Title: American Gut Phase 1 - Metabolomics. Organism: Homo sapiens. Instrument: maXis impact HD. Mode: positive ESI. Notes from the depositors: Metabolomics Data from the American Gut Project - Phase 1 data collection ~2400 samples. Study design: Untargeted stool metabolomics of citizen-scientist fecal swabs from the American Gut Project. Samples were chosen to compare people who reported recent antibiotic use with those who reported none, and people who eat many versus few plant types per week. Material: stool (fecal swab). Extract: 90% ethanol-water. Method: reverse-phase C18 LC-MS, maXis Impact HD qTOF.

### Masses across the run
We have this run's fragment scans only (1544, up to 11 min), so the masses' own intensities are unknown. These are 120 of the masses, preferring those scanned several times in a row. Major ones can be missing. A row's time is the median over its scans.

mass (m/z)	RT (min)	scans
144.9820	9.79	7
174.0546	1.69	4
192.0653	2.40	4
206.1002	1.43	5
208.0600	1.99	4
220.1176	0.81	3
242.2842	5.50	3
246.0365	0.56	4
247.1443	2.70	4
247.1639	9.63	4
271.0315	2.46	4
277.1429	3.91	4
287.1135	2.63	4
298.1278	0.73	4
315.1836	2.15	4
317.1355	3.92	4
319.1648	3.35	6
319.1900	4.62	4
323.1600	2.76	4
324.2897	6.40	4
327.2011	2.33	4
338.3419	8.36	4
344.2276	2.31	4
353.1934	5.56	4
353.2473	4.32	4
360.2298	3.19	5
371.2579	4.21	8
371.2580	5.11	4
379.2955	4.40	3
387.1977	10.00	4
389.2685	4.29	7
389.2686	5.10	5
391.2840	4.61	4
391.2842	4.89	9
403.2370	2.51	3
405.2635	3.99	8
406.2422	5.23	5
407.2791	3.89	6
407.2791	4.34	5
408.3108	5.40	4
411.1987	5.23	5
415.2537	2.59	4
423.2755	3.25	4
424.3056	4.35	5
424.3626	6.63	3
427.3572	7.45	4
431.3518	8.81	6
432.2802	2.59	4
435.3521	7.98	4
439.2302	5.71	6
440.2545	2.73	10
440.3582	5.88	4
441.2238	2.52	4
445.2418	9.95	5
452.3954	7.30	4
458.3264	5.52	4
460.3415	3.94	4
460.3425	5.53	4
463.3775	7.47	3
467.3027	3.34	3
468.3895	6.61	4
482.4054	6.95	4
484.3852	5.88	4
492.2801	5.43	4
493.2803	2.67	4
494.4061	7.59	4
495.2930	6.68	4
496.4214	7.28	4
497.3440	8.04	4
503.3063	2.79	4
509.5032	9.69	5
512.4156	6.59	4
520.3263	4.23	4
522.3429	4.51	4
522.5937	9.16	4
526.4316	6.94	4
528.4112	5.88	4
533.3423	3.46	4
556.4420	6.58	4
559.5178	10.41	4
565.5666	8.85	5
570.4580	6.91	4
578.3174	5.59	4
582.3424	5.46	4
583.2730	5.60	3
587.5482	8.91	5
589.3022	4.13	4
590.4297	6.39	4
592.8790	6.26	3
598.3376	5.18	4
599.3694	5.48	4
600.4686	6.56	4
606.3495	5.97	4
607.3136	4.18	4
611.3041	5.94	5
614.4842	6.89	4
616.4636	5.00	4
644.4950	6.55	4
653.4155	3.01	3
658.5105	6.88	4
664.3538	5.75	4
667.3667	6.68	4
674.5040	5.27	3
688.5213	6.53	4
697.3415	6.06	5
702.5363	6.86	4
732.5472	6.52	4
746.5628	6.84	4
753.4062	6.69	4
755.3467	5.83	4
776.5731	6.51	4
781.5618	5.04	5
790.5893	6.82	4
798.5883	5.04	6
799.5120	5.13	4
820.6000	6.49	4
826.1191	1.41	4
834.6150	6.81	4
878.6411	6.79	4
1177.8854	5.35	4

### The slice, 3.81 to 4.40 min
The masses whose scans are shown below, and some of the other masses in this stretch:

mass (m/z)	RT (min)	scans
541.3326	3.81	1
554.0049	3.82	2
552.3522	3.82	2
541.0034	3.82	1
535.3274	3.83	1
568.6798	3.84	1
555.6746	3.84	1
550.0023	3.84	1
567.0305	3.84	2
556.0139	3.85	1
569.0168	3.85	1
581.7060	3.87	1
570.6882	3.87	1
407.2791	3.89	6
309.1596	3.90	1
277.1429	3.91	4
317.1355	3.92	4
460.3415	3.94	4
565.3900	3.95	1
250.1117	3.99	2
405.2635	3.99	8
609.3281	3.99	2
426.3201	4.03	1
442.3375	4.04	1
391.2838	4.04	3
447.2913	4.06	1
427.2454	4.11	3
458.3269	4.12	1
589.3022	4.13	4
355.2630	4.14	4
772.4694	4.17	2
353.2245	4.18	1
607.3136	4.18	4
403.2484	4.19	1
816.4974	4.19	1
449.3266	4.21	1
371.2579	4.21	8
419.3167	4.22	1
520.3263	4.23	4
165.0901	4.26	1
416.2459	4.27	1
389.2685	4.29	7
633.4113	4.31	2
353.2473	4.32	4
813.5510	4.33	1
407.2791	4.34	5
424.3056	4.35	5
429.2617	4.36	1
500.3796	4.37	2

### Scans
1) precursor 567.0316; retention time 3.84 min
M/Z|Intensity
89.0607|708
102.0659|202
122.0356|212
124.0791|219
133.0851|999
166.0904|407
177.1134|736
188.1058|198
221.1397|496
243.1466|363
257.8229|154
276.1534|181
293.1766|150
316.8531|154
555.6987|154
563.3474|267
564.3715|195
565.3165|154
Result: Small ions: 102.0659 C3H8N3O+, 89.0607 C4H9O2+.

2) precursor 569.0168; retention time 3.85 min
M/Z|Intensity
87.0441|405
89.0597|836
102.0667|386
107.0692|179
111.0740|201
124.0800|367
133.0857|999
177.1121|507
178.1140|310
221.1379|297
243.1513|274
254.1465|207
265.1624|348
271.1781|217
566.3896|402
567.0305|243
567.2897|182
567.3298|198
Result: Small ions: 89.0597 C4H9O2+, 87.0441 C4H7O2+.

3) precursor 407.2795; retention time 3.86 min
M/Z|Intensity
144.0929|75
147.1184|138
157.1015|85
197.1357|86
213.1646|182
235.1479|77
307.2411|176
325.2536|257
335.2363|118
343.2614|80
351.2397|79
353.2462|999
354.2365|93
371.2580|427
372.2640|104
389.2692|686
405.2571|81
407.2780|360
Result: Tentatively 3-alpha-7-beta-12-keto, CC(CCC(=O)O)C1CCC2C3C(O)CC4CC(O)CCC4(C)C3CC(=O)C12C (C24H38O5, [M+H]+). Estimated probability 0.54.
Candidates for C24H38O5 [M+H]+, with the chance of each:
3-alpha-7-beta-12-keto, CC(CCC(=O)O)C1CCC2C3C(O)CC4CC(O)CCC4(C)C3CC(=O)C12C (54%)
3alpha,12beta-Dihydroxy-11-oxo-5beta-cholan-24-oic Acid, CC(CCC(=O)O)C1CCC2C3CCC4CC(O)CCC4(C)C3C(=O)C(O)C12C (5%)
CC(CCC(=O)O)C1CC(=O)C2C3CCC4CC(O)CCC4(C)C3CC(O)C12C (4%)
not listed (37%)
Peaks:
m/z 407.2780 precursor
m/z 389.2692 C24H37O4+ (loss of H2O)
m/z 371.2580 C24H35O3+ (loss of 2 H2O)
m/z 353.2462 C24H33O2+ (loss of 3 H2O)
m/z 343.2614 C23H35O2+ (loss of CH2O2 + H2O)
m/z 335.2363 C24H31O+
m/z 325.2536 C23H33O+
m/z 307.2411 C23H31+
m/z 213.1646 C16H21+ (loss of C8H18O5)
m/z 157.1015 C12H13+

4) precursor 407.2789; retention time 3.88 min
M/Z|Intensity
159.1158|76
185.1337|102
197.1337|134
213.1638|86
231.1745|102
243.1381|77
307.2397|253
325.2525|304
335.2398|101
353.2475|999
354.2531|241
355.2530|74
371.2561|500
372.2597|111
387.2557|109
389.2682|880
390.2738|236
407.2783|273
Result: Tentative: 3-alpha-7-beta-12-keto (C24H38O5, [M+H]+), CC(CCC(=O)O)C1CCC2C3C(O)CC4CC(O)CCC4(C)C3CC(=O)C12C, or a close isomer.
Peaks:
m/z 407.2783 precursor
m/z 389.2682 C24H37O4+ (loss of H2O)
m/z 371.2561 C24H35O3+ (loss of 2 H2O)
m/z 353.2475 C24H33O2+ (loss of 3 H2O)
m/z 325.2525 C23H33O+
m/z 231.1745 C16H23O+ (loss of C8H16O4)
m/z 213.1638 C16H21+ (loss of C8H18O5)
m/z 197.1337 C15H17+
m/z 185.1337 C14H17+

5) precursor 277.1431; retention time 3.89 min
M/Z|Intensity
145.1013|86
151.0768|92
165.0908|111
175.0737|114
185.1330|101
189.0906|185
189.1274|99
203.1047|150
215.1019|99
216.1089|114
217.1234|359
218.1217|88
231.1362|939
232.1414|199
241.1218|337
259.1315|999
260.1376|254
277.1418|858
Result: Losses from the precursor: 2 H2O to 241.1218. Small ions: 145.1013 C11H13+.

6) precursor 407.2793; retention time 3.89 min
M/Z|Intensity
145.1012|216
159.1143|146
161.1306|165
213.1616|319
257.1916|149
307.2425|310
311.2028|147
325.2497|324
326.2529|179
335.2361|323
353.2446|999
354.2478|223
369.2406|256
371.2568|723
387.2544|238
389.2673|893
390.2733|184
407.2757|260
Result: Tentatively 3-alpha-7-beta-12-keto, CC(CCC(=O)O)C1CCC2C3C(O)CC4CC(O)CCC4(C)C3CC(=O)C12C (C24H38O5, [M+H]+).

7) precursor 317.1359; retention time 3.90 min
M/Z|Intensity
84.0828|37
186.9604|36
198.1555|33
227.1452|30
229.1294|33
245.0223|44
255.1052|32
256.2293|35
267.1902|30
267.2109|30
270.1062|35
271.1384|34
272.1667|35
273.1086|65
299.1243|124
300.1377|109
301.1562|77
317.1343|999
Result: Losses from the precursor: H2O to 299.1243.

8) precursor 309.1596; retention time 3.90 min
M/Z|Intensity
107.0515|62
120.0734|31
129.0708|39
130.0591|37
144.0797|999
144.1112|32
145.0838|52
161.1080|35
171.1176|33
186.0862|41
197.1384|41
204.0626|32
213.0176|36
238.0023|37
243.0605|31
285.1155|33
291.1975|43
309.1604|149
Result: C19H21N2O2+; most likely C19H20N2O2 as [M+H]+. No structure assigned.

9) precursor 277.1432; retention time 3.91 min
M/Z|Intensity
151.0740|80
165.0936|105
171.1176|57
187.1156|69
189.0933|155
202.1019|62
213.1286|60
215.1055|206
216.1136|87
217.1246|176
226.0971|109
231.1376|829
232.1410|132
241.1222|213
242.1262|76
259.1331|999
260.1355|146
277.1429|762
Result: C16H21O4+; most likely C16H20O4 as [M+H]+. No structure assigned. Estimated probability 0.82.
Candidates, with the chance of each:
CC1=C(C)C(=O)C(CCC2(C)CCC(=O)O2)=C(C)C1=O as [M+H]+ (21%)
CC(=CCC1=C(C)C(=O)C(C)=C(C)C1=O)CCC(=O)O as [M+H]+ (16%)
Tocopheronic acid, CC1=C(C)C(=O)C(CCC(C)(O)CCC(=O)O)=C(C)C1=O as [M+H-H2O]+ (7%)
not listed (56%)
Peaks:
m/z 277.1429 precursor
m/z 259.1331 C16H19O3+ (loss of H2O)
m/z 241.1222 C16H17O2+ (loss of 2 H2O)
m/z 231.1376 C15H19O2+ (loss of CH2O2)
m/z 215.1055 C14H15O2+ (loss of C2H6O2)
m/z 213.1286 C15H17O+ (loss of CH2O2 + H2O)
m/z 171.1176 C13H15+ (loss of C3H6O4)

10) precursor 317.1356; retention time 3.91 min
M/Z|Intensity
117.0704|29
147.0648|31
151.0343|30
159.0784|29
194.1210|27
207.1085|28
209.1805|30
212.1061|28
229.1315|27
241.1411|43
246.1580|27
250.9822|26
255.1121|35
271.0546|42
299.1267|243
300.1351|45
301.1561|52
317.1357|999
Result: Tentative composition C16H22NaO5+.

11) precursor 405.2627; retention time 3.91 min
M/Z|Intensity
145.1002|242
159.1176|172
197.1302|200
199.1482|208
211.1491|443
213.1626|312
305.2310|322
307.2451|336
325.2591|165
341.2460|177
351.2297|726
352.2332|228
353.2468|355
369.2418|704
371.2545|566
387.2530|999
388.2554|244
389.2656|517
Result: C24H37O5+; most likely C24H36O5 as [M+H]+. No structure assigned.

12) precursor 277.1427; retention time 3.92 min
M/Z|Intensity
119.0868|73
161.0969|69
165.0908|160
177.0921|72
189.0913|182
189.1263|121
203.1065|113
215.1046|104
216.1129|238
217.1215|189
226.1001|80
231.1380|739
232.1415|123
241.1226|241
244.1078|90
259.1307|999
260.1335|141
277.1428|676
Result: C16H21O4+; most likely C16H20O4 as [M+H]+. No structure assigned.

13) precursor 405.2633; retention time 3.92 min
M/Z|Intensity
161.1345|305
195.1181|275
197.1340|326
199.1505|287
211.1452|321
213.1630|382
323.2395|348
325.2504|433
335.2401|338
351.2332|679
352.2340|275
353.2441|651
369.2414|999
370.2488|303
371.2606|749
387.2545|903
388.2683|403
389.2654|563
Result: C24H37O5+; most likely C24H36O5 as [M+H]+. No structure assigned.

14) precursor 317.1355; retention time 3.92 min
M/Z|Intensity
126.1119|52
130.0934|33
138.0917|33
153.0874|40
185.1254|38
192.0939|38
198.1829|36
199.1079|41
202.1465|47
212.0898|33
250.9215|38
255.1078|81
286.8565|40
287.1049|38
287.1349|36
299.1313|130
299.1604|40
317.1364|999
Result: Tentative composition C16H22NaO5+. A better scan would help confirm this.

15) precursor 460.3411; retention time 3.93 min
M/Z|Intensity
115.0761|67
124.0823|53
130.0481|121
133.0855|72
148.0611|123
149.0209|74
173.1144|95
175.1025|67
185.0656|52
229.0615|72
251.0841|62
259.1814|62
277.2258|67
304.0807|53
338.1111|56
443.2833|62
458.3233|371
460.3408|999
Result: Tentative composition C28H46NO4+.

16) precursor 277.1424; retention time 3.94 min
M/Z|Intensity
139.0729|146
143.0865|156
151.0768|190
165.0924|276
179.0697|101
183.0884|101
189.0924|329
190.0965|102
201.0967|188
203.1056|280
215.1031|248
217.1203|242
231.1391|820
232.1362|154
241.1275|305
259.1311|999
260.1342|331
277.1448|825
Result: Losses from the precursor: H2O to 259.1311. Small ions: 143.0865 C11H11+.

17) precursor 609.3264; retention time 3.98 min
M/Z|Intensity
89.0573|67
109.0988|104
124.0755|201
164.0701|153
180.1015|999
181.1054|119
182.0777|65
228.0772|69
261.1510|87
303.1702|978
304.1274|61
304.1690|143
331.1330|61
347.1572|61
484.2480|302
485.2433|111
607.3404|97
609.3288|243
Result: C33H45N4O7+; most likely C33H44N4O7 as [M+H]+. No structure assigned. A better scan would help confirm this. Estimated probability 0.75.
Candidates for C33H44N4O7 [M+H]+, with the chance of each:
CCC1=C(C)C(Cc2[nH]c(Cc3[nH]c(CC4NC(=O)C(C)=C4CCO)c(C)c3CCC(=O)O)c(CCC(=O)O)c2C)NC1=O (22%)
CC=C1C(=O)NC(Cc2[nH]c(Cc3[nH]c(=CC4NC(=O)C(C)C4CC)c(=CO)c3CCC(=O)O)c(CCC(=O)O)c2C)C1C (3%)
CCC1C(=O)NC(Cc2[nH]c(Cc3[nH]c(C=C4NC(=O)C(C)C4CC)c(C)c3CCC(=O)O)c(CCC(=O)O)c2C)C1=CO (3%)
not listed (72%)
Peaks:
m/z 609.3288 precursor
m/z 485.2433 C30H33N2O4+
m/z 484.2480 C31H34NO4+
m/z 347.1572 C13H23N4O7+
m/z 331.1330 C22H19O3+
m/z 304.1690 C21H22NO+
m/z 303.1702 C17H23N2O3+
m/z 228.0772 C12H10N3O2+
m/z 182.0777 C4H12N3O5+
m/z 180.1015 C10H14NO2+
m/z 164.0701 C9H10NO2+
m/z 124.0755 C7H10NO+

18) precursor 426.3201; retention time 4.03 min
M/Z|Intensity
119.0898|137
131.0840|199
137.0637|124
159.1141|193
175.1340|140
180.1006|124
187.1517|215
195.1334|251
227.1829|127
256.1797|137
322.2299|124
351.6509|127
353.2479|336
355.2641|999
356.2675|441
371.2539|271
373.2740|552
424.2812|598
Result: [M+NH4]+ of C24H40O5; a weak lead is cholic acid, CC(CCC(=O)O)C1CCC2C3C(O)CC4CC(O)CCC4(C)C3CC(O)C12C or something close to it. Some main peaks are unassigned, so the spectrum may be mixed.

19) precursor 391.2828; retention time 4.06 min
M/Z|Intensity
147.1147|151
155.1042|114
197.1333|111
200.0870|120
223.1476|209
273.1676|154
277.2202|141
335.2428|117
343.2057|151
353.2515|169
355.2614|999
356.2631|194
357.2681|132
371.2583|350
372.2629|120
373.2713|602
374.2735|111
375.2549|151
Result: Comes out with scan 18, and the two masses fit one molecule, C24H40O5, as [M+NH4]+ there and [M+H-H2O]+ here. The ion is then C24H39O4+.

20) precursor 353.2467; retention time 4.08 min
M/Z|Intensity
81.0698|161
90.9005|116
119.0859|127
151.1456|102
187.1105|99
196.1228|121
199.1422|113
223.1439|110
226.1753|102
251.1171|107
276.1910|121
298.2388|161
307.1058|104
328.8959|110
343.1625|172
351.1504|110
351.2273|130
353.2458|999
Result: Tentative composition C24H33O2+. A better scan would help confirm this.

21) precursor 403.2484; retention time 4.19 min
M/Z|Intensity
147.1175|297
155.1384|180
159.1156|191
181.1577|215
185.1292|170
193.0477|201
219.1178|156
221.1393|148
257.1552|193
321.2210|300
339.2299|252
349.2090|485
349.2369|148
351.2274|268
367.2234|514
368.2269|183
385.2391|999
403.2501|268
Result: C24H35O5+; most likely C24H34O5 as [M+H]+. No structure assigned. Estimated probability 0.80. Likely class: Steroids and steroid derivatives.
Candidates for C24H34O5 [M+H]+, with the chance of each:
3,12,15-Trioxo-5beta-cholan-24-oic Acid, CC(CCC(=O)O)C1CC(=O)C2C3CCC4CC(=O)CCC4(C)C3CC(=O)C12C (4%)
CC(CCC(=O)O)C1CCC2C3CC(=O)C4CC(=O)CCC4(C)C3CC(=O)C12C (4%)
CC(CCC(=O)O)C1CCC2C3CCC4=C(O)C(=O)CCC4(C)C3CC(=O)C12C (4%)
Dehydrocholic acid, CC(CCC(=O)O)C1CCC2C3C(=O)CC4CC(=O)CCC4(C)C3CC(=O)C12C (3%)
not listed (85%)
Peaks:
m/z 403.2501 precursor
m/z 385.2391 C24H33O4+ (loss of H2O)
m/z 349.2369 C21H33O4+ (loss of C3H2O)
m/z 339.2299 C23H31O2+ (loss of CH2O2 + H2O)
m/z 321.2210 C23H29O+
m/z 257.1552 C17H21O2+ (loss of C7H14O3)
m/z 219.1178 C17H15+
m/z 181.1577 C12H21O+
m/z 147.1175 C11H15+

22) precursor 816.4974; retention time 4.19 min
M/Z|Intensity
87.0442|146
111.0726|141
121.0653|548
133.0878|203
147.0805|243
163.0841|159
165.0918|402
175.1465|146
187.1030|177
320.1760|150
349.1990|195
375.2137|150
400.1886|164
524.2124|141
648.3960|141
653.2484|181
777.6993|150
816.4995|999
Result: Small ions: 121.0653 C8H9O+, 87.0442 C4H7O2+.

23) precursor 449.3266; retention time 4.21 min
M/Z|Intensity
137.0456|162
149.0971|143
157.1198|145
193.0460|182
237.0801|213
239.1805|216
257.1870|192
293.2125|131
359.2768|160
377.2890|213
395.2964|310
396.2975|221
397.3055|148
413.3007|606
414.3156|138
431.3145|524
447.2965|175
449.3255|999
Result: The ion is C27H45O5+.

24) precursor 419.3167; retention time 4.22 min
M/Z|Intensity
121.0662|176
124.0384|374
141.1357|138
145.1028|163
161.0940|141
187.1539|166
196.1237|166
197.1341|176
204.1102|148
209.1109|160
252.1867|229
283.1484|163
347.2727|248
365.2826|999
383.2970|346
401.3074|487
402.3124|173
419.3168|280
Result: Tentative composition C26H43O4+.

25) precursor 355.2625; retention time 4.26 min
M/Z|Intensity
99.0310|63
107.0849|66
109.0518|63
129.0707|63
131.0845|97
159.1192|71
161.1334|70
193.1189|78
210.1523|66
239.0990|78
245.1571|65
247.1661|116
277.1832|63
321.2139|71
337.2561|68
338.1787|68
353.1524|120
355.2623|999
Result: Tentative composition C24H35O2+.

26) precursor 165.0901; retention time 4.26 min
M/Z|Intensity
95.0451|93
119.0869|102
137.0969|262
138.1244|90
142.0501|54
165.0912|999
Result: Tentative composition C10H13O2+.

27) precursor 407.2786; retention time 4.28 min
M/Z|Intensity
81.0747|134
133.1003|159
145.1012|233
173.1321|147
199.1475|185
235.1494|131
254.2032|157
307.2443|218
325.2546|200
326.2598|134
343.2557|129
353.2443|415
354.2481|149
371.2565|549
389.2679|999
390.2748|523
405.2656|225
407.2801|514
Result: The ion is C24H39O5+. Estimated probability 0.99.
Peaks:
m/z 407.2801 precursor
m/z 390.2748 C24H38O4+•
m/z 389.2679 C24H37O4+ (loss of H2O)
m/z 371.2565 C24H35O3+ (loss of 2 H2O)
m/z 326.2598 C23H34O+•
m/z 325.2546 C23H33O+
m/z 254.2032 C19H26+•
m/z 199.1475 C15H19+
m/z 173.1321 C13H17+
m/z 145.1012 C11H13+
m/z 133.1003 C10H13+

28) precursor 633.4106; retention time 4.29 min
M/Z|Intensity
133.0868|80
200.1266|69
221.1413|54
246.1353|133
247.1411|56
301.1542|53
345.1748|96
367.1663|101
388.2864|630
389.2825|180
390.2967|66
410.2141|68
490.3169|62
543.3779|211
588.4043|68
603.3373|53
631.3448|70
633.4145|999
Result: Small ions: 133.0868 C6H13O3+.

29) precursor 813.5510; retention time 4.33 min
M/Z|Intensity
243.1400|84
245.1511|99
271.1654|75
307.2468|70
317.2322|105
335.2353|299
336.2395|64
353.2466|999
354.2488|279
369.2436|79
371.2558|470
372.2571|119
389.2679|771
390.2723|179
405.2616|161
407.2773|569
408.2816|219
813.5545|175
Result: The ion is C48H77O10+. Estimated probability 1.00.
Peaks:
m/z 813.5545 precursor
m/z 407.2773 C24H39O5+
m/z 405.2616 C24H37O5+
m/z 389.2679 C24H37O4+
m/z 369.2436 C24H33O3+
m/z 353.2466 C24H33O2+
m/z 335.2353 C24H31O+
m/z 317.2322 C17H33O5+
m/z 307.2468 C16H35O5+

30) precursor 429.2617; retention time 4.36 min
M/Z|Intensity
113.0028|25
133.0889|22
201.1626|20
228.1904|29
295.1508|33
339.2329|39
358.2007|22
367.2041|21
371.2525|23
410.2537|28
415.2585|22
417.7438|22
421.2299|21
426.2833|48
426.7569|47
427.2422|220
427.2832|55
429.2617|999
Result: Tentative composition C24H38NaO5+.

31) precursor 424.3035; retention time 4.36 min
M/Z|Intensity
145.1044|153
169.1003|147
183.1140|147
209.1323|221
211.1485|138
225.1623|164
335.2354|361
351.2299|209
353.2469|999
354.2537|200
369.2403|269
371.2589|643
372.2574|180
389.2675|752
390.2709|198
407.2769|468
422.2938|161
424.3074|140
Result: C24H42NO5+; most likely C24H38O5 as [M+NH4]+. No structure assigned. Estimated probability 0.95. Likely class: Steroids and steroid derivatives.
Peaks:
m/z 424.3074 precursor
m/z 407.2769 C24H39O5+ (loss of NH3)
m/z 389.2675 C24H37O4+ (loss of H2O + NH3)
m/z 371.2589 C24H35O3+ (loss of 2 H2O + NH3)
m/z 354.2537 C24H34O2+•
m/z 353.2469 C24H33O2+
m/z 335.2354 C24H31O+
m/z 211.1485 C16H19+
m/z 209.1323 C16H17+
m/z 169.1003 C13H13+

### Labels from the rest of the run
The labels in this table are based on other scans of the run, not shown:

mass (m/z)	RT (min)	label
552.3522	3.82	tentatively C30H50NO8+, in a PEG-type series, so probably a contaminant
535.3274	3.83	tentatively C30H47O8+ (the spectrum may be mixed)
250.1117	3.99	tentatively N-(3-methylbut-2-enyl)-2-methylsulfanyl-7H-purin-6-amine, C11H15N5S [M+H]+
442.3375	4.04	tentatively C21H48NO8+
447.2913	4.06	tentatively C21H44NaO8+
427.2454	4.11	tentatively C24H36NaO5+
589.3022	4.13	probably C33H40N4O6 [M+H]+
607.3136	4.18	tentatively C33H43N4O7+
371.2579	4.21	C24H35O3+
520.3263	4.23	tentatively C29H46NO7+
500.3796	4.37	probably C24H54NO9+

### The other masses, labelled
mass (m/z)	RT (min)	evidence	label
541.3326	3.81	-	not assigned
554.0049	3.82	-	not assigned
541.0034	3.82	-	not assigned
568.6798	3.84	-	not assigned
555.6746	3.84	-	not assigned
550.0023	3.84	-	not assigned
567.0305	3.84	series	probably an ethoxylated polymer, one of a series with steps of C2H4O
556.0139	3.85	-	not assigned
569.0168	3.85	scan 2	not assigned
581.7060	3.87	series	probably an ethoxylated polymer, one of a series with steps of C2H4O
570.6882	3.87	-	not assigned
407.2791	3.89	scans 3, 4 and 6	tentatively 3-alpha-7-beta-12-keto, C24H38O5 [M+H]+
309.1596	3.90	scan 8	probably C19H20N2O2 [M+H]+
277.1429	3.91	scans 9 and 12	probably C16H20O4 [M+H]+
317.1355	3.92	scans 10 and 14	tentatively C16H22NaO5+
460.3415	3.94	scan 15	tentatively C28H46NO4+
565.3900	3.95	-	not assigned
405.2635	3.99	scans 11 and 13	probably C24H36O5 [M+H]+
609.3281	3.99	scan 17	probably C33H44N4O7 [M+H]+
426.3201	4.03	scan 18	tentatively cholic acid or an isomer, C24H40O5 [M+NH4]+ (the spectrum may be mixed)
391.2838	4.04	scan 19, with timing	probably [M+H-H2O]+ of the molecule that gives 426.3201 (tentatively cholic acid or an isomer)
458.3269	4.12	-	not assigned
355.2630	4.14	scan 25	tentatively C24H35O2+
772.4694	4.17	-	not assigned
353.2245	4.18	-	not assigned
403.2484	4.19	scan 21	probably C24H34O5 [M+H]+
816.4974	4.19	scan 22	not assigned
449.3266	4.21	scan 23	probably C27H45O5+
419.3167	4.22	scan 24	tentatively C26H43O4+
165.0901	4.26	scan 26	tentatively C10H13O2+
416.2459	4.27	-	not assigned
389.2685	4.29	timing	probably [M+H-H2O]+ of the molecule that gives 424.3056 (C24H38O5)
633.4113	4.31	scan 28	not assigned
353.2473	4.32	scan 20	tentatively C24H33O2+
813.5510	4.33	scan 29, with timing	probably [2M+H]+ of the molecule that gives 424.3056 (C24H38O5)
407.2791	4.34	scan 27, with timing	probably [M+H]+ of the molecule that gives 424.3056 (C24H38O5)
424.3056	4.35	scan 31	probably C24H38O5 [M+NH4]+
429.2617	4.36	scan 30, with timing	probably [M+Na]+ of the molecule that gives 424.3056 (C24H38O5)

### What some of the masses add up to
- At 4.03 min, 2 masses probably come from one molecule, tentatively cholic acid or an isomer (C24H40O5): 426.3201 [M+NH4]+ and 391.2838 [M+H-H2O]+.
- At 4.35 min, 5 masses probably come from one molecule, C24H38O5: 424.3056 [M+NH4]+, 407.2791 [M+H]+, 429.2617 [M+Na]+, 389.2685 [M+H-H2O]+ and 813.5510 [2M+H]+.